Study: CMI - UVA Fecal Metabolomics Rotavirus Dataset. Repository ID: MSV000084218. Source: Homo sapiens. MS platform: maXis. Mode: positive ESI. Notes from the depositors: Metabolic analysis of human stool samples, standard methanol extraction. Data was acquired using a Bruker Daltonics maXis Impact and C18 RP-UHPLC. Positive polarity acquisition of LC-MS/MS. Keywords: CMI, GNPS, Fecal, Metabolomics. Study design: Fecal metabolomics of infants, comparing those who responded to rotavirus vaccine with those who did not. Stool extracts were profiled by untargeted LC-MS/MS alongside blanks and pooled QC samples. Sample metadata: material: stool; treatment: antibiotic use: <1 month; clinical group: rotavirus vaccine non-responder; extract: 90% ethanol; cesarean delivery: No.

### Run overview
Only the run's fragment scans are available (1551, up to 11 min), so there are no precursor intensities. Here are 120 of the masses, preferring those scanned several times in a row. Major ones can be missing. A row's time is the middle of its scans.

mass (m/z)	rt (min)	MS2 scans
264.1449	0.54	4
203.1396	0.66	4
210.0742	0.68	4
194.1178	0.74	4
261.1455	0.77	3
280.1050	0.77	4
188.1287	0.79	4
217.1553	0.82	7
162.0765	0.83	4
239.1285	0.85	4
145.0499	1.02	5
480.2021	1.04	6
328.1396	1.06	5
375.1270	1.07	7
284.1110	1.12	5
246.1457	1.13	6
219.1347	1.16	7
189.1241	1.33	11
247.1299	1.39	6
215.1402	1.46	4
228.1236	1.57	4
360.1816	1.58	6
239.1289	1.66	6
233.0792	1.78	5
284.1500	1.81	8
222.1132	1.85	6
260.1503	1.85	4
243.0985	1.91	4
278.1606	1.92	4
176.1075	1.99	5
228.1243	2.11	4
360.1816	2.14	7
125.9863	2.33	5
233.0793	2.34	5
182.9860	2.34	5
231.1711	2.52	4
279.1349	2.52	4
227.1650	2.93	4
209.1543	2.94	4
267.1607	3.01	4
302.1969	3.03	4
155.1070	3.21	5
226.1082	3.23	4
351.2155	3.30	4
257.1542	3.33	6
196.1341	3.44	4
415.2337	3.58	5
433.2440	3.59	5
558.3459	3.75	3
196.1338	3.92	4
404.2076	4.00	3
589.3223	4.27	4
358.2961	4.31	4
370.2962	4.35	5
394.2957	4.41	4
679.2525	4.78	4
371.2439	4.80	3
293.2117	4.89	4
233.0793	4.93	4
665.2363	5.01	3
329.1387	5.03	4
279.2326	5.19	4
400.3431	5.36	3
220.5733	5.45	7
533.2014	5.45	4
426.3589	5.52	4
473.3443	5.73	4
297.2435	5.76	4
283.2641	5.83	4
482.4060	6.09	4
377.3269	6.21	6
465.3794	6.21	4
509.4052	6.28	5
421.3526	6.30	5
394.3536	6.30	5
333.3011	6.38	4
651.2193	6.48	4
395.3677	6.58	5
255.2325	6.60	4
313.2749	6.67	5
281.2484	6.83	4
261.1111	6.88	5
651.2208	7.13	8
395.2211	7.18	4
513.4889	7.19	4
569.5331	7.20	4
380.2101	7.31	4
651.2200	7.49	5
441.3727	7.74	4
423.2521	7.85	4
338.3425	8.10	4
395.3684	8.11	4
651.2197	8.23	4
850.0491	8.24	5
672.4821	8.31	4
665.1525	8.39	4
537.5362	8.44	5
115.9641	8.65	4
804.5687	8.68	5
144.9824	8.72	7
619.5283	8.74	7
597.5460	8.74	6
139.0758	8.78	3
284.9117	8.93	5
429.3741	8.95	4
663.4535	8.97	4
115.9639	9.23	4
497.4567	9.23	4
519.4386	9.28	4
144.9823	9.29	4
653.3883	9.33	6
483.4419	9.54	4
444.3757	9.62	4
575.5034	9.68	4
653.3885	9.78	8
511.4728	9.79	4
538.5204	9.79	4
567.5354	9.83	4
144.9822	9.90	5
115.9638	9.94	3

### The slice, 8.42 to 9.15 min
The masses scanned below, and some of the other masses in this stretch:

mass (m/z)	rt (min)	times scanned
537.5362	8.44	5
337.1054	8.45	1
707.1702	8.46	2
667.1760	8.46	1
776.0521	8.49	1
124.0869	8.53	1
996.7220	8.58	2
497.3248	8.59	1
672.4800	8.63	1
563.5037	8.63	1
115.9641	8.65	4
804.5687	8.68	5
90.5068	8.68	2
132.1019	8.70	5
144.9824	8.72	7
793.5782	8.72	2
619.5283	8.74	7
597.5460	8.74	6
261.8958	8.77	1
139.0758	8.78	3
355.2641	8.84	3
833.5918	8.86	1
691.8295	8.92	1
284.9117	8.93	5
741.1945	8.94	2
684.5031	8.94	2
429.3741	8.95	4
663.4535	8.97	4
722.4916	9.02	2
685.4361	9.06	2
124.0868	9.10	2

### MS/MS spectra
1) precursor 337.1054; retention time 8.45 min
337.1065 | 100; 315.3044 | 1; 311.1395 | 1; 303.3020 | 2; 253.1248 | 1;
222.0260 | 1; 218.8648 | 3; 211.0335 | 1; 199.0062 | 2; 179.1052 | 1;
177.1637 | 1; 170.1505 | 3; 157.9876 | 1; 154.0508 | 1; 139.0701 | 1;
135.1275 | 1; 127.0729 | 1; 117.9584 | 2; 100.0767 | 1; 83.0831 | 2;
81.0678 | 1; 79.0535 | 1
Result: Tentative composition C18H18NaO5+. A better scan would help confirm this.

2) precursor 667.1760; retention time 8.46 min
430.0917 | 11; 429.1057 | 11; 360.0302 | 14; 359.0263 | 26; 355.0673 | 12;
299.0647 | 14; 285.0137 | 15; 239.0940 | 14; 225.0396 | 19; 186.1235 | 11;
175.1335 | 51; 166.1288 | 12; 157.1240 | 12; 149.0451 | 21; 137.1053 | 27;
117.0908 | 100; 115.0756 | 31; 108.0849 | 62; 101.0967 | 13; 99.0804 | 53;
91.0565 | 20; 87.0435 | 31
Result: Reads as siloxane background ion. A better scan would help confirm this.

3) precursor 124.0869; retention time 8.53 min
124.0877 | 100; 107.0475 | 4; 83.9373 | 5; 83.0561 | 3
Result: Ion formula C6H10N3+; adduct and structure open. A better scan would help confirm this.

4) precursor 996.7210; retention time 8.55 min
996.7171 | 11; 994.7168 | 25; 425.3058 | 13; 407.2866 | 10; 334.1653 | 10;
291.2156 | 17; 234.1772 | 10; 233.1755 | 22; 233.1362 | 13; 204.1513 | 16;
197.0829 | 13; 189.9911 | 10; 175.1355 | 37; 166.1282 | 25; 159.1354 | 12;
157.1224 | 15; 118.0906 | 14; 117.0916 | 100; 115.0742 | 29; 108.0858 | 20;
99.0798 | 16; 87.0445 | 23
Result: By mass alone: 157.1224 C9H17O2+, 117.0916 C6H13O2+, 87.0445 C4H7O2+.

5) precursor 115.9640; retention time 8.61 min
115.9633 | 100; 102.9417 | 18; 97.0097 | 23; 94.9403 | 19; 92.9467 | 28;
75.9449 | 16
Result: Reads as inorganic or metal-containing ion.

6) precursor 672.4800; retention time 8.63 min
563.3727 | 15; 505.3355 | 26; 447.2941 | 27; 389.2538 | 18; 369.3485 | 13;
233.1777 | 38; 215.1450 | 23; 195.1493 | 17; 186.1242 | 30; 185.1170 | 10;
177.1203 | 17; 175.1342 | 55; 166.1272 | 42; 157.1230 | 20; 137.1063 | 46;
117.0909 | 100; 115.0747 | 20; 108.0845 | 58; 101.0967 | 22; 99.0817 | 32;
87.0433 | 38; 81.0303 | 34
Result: By mass alone: 157.1230 C9H17O2+, 117.0909 C6H13O2+, 101.0967 C6H13O+.

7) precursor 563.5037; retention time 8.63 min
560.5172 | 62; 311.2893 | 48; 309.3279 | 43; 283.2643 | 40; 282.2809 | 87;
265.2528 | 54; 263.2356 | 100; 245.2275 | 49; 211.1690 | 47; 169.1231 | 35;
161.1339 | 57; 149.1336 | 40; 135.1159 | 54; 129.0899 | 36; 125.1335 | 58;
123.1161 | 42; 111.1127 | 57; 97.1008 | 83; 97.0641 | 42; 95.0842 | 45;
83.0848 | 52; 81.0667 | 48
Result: Tentative composition C36H67O4+.

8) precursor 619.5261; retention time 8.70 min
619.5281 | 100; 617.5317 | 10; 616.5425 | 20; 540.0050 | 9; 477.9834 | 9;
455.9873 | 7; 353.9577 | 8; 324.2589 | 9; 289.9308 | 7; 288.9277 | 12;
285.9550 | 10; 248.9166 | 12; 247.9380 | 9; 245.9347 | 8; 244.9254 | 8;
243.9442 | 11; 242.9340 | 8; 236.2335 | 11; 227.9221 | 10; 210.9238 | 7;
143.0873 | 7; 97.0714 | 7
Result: Tentative composition C37H72NaO5+. This ion alone may not settle the call.

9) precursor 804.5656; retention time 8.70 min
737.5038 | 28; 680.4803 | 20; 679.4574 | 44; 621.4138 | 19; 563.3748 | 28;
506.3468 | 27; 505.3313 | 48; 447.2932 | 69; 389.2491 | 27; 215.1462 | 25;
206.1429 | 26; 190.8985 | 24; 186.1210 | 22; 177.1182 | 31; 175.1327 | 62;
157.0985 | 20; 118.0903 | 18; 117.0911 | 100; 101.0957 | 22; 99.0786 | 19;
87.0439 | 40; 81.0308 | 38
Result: By mass alone: 117.0911 C6H13O2+, 87.0439 C4H7O2+.

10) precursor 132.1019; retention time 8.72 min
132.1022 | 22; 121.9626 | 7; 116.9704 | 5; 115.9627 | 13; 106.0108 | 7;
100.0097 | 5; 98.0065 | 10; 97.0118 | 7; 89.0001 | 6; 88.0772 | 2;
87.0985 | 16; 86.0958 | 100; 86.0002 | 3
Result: Tentatively Leucine, CC(C)CC(N)C(=O)O or a related isomer (C6H13NO2, [M+H]+). Class: Carboxylic acids and derivatives.
Peak assignments:
- m/z 132.1022 C6H14NO2+ (precursor)
- m/z 86.0958 C5H12N+ loss of CH2O2

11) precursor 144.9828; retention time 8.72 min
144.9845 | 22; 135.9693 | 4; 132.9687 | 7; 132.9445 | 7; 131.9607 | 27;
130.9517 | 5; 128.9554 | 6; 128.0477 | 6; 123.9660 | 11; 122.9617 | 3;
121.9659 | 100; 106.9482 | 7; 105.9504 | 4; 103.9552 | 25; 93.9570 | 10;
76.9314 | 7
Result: Reads as inorganic or metal-containing ion.

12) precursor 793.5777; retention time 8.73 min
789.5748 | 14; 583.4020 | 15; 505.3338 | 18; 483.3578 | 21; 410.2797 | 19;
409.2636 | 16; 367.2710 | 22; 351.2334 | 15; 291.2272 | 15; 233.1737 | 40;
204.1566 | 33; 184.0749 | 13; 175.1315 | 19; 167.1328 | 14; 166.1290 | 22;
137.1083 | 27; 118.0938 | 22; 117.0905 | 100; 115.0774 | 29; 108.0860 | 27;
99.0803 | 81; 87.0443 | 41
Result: By mass alone: 99.0803 C6H11O+, 87.0443 C4H7O2+.

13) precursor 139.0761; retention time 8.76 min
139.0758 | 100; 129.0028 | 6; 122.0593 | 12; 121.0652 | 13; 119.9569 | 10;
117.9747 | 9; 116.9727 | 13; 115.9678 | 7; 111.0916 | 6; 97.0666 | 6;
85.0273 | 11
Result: Tentative composition C8H11O2+.

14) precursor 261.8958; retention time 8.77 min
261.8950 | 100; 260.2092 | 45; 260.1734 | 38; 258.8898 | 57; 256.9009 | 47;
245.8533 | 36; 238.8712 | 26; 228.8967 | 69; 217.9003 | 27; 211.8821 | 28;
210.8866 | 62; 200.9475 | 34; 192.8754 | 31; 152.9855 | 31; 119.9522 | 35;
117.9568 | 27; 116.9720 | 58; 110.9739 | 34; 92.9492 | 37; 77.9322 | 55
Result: Reads as inorganic or metal-containing ion.

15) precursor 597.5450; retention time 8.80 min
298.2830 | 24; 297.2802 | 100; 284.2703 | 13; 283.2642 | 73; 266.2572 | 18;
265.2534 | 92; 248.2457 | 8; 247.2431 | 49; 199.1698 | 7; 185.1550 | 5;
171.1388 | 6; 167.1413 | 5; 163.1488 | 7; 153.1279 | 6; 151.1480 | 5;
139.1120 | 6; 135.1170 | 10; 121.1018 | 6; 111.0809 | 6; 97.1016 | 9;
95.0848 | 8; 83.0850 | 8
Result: Likely formula C37H72O5 ([M+H]+, ion C37H73O5+). Class: Fatty Acyls.
Peak assignments:
- m/z 283.2642 C18H35O2+
- m/z 265.2534 C18H33O+
- m/z 247.2431 C18H31+
- m/z 199.1698 C12H23O2+
- m/z 171.1388 C10H19O2+
- m/z 163.1488 C12H19+
- m/z 153.1279 C10H17O+
- m/z 151.1480 C11H19+
- m/z 139.1120 C9H15O+
- m/z 135.1170 C10H15+
- m/z 121.1018 C9H13+
- m/z 111.0809 C7H11O+
- m/z 97.1016 C7H13+
- m/z 95.0848 C7H11+
- m/z 83.0850 C6H11+
Ranked candidates for C37H72O5 [M+H]+:
- (18-methoxy-18-oxooctadecan-7-yl) 12-hydroxyoctadecanoate, CCCCCCC(O)CCCCCCCCCCC(=O)OC(CCCCCC)CCCCCCCCCCC(=O)OC (0.10)
- CCCCCCCCC(CCCCCCCCC(=O)OC)OC(=O)CCCCCCCCCCC(O)CCCCCC (in silico) (0.03)
- not listed (0.87)

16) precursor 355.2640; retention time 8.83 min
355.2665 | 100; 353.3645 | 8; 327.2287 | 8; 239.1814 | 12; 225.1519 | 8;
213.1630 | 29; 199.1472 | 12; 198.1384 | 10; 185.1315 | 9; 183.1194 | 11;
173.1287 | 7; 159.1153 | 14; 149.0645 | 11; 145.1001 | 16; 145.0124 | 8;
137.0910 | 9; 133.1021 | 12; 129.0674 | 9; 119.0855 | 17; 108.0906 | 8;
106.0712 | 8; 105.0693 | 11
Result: By mass alone: 119.0855 C9H11+, 105.0693 C8H9+.

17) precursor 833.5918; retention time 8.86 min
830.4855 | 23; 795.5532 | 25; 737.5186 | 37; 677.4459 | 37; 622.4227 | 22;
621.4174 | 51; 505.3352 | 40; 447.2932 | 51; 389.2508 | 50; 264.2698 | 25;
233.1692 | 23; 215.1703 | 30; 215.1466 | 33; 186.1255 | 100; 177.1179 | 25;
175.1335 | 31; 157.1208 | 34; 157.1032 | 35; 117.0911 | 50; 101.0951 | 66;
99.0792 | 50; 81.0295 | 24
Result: By mass alone: 117.0911 C6H13O2+.

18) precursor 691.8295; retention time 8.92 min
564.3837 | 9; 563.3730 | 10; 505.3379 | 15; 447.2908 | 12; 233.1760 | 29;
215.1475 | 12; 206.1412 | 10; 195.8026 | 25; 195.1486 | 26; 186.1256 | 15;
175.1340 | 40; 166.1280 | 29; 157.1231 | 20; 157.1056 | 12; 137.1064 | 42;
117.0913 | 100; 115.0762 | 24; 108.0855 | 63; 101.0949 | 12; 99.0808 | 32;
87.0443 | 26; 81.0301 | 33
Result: By mass alone: 117.0913 C6H13O2+, 99.0808 C6H11O+, 87.0443 C4H7O2+.

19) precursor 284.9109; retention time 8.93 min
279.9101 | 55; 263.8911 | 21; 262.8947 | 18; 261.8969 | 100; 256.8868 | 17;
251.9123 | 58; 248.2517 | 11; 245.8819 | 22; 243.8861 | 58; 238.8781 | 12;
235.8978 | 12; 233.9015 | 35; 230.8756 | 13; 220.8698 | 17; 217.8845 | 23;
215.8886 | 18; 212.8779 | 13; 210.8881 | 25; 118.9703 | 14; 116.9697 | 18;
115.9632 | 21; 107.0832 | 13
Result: Reads as inorganic or metal-containing ion.

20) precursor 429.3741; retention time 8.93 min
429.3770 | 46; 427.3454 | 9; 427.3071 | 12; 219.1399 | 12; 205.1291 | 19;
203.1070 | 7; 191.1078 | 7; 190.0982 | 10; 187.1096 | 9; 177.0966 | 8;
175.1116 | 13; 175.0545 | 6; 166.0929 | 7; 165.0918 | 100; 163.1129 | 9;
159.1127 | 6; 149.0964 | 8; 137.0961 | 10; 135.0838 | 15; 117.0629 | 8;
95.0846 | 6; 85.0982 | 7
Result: Ion formula C29H49O2+; adduct and structure open.
Peak assignments:
- m/z 429.3770 C29H49O2+ (precursor)
- m/z 203.1070 C13H15O2+
- m/z 175.1116 C12H15O+
- m/z 165.0918 C10H13O2+
- m/z 149.0964 C10H13O+
- m/z 137.0961 C9H13O+
- m/z 95.0846 C7H11+

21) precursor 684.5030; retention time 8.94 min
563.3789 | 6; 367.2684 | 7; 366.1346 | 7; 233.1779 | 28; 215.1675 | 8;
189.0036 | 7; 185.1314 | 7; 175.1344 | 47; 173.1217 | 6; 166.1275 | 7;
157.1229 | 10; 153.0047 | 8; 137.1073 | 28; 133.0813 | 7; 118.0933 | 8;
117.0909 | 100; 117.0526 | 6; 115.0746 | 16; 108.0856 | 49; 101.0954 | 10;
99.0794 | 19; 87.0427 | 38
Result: By mass alone: 157.1229 C9H17O2+, 137.1073 C8H13N2+, 117.0909 C6H13O2+.

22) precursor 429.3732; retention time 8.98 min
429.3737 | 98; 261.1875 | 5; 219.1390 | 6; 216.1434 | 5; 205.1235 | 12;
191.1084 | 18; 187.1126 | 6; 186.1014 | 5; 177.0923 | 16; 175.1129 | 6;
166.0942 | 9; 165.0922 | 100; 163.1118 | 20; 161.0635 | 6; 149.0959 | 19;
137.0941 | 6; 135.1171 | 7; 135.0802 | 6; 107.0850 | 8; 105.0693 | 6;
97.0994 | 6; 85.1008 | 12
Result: Ion formula C29H49O2+; adduct and structure open. A better scan would help confirm this.

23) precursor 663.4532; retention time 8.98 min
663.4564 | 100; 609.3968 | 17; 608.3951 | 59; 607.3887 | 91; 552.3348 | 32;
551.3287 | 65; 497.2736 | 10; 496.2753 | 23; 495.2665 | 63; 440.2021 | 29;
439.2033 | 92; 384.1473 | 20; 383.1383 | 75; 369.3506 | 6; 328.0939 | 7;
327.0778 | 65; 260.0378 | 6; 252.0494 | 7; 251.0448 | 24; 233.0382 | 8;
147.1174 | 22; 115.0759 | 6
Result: [M+H]+ of C42H63O4P, probably Tris(2,4-di-tert-butylphenyl)phosphate, CC(C)(C)c1ccc(OP(=O)(Oc2ccc(C(C)(C)C)cc2C(C)(C)C)Oc2ccc(C(C)(C)C)cc2C(C)(C)C)c(C(C)(C)C)c1. Class: Organic phosphoric acids and derivatives.
Peak assignments:
- m/z 663.4564 C42H64O4P+ (precursor)
- m/z 551.3287 C34H48O4P+ loss of C8H16
- m/z 496.2753 C30H41O4P+•
- m/z 495.2665 C30H40O4P+ loss of C12H24
- m/z 439.2033 C26H32O4P+
- m/z 384.1473 C22H25O4P+•
- m/z 369.3506 C27H45+
- m/z 327.0778 C18H16O4P+
- m/z 147.1174 C11H15+
Ranked candidates for C42H63O4P [M+H]+:
- Tris(2,4-di-tert-butylphenyl)phosphate, CC(C)(C)c1ccc(OP(=O)(Oc2ccc(C(C)(C)C)cc2C(C)(C)C)Oc2ccc(C(C)(C)C)cc2C(C)(C)C)c(C(C)(C)C)c1 (0.80)
- not listed (0.20)

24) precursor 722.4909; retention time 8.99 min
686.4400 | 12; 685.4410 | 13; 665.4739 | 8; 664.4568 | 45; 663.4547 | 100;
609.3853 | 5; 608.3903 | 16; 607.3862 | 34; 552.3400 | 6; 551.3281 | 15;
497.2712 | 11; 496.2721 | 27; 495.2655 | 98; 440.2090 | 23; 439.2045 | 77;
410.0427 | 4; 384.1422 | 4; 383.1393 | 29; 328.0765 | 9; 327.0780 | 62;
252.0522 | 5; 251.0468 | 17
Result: Tentative composition C44H69NO5P+.
Peak assignments:
- m/z 663.4547 C42H64O4P+ loss of C2H5NO
- m/z 551.3281 C34H48O4P+ loss of C10H21NO
- m/z 496.2721 C30H41O4P+•
- m/z 495.2655 C30H40O4P+
- m/z 439.2045 C26H32O4P+
- m/z 383.1393 C22H24O4P+
- m/z 327.0780 C18H16O4P+
- m/z 251.0468 C12H12O4P+

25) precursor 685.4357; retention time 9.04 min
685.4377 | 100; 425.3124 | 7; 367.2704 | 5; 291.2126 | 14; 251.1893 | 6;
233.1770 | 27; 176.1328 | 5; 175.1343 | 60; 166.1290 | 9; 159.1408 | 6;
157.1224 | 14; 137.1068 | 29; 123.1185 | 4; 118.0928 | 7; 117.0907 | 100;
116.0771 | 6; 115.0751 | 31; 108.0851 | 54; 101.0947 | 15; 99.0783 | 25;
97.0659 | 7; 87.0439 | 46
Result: Comes out with scan 23, and together they fit one molecule, C42H63O4P, as [M+H]+ there and [M+Na]+ here. That would make the ion C42H63NaO4P+.

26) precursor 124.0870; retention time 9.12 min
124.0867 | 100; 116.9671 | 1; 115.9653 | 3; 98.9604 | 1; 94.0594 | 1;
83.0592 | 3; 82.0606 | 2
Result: Ion formula C6H10N3+; adduct and structure open. A better scan would help confirm this.

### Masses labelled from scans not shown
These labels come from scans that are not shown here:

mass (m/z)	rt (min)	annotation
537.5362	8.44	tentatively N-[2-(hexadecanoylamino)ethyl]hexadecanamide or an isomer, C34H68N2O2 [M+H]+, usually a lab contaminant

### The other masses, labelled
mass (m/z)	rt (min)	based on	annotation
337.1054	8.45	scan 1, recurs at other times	tentatively C18H18NaO5+ (perhaps background, or a peak's tail)
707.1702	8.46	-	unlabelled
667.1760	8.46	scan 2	probably a siloxane background ion
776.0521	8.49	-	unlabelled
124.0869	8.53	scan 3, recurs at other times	probably C6H10N3+ (perhaps background, or a peak's tail)
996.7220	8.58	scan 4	unlabelled
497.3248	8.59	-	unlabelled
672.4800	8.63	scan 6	unlabelled
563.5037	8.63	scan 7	tentatively C36H67O4+
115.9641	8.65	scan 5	probably an inorganic or metal-containing ion
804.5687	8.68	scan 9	unlabelled
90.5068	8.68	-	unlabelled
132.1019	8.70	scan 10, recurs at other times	tentatively Leucine or an isomer, C6H13NO2 [M+H]+ (perhaps background, or a peak's tail)
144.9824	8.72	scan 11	probably an inorganic or metal-containing ion
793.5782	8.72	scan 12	unlabelled
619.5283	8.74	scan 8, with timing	probably [M+Na]+ of the molecule that gives 597.5460 (C37H72O5)
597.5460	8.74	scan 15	probably C37H72O5 [M+H]+
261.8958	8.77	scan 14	probably an inorganic or metal-containing ion
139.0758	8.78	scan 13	tentatively C8H11O2+
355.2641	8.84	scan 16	unlabelled
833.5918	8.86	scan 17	unlabelled
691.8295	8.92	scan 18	unlabelled
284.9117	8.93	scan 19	probably an inorganic or metal-containing ion
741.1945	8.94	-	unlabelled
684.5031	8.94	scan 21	unlabelled
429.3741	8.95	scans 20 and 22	C29H49O2+
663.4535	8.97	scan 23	likely Tris(2,4-di-tert-butylphenyl)phosphate, C42H63O4P [M+H]+, usually a lab contaminant
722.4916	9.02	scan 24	tentatively C44H69NO5P+
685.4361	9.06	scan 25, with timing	probably [M+Na]+ of the molecule that gives 663.4535 (likely Tris(2,4-di-tert-butylphenyl)phosphate), usually a lab contaminant
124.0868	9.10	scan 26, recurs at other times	probably C6H10N3+ (perhaps background, or a peak's tail)

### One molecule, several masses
- At 8.74 min, 2 masses probably come from one molecule, C37H72O5: 597.5460 [M+H]+ and 619.5283 [M+Na]+.
- At 8.97 min, 2 masses probably come from one molecule, likely Tris(2,4-di-tert-butylphenyl)phosphate (C42H63O4P), usually a lab contaminant: 663.4535 [M+H]+ and 685.4361 [M+Na]+.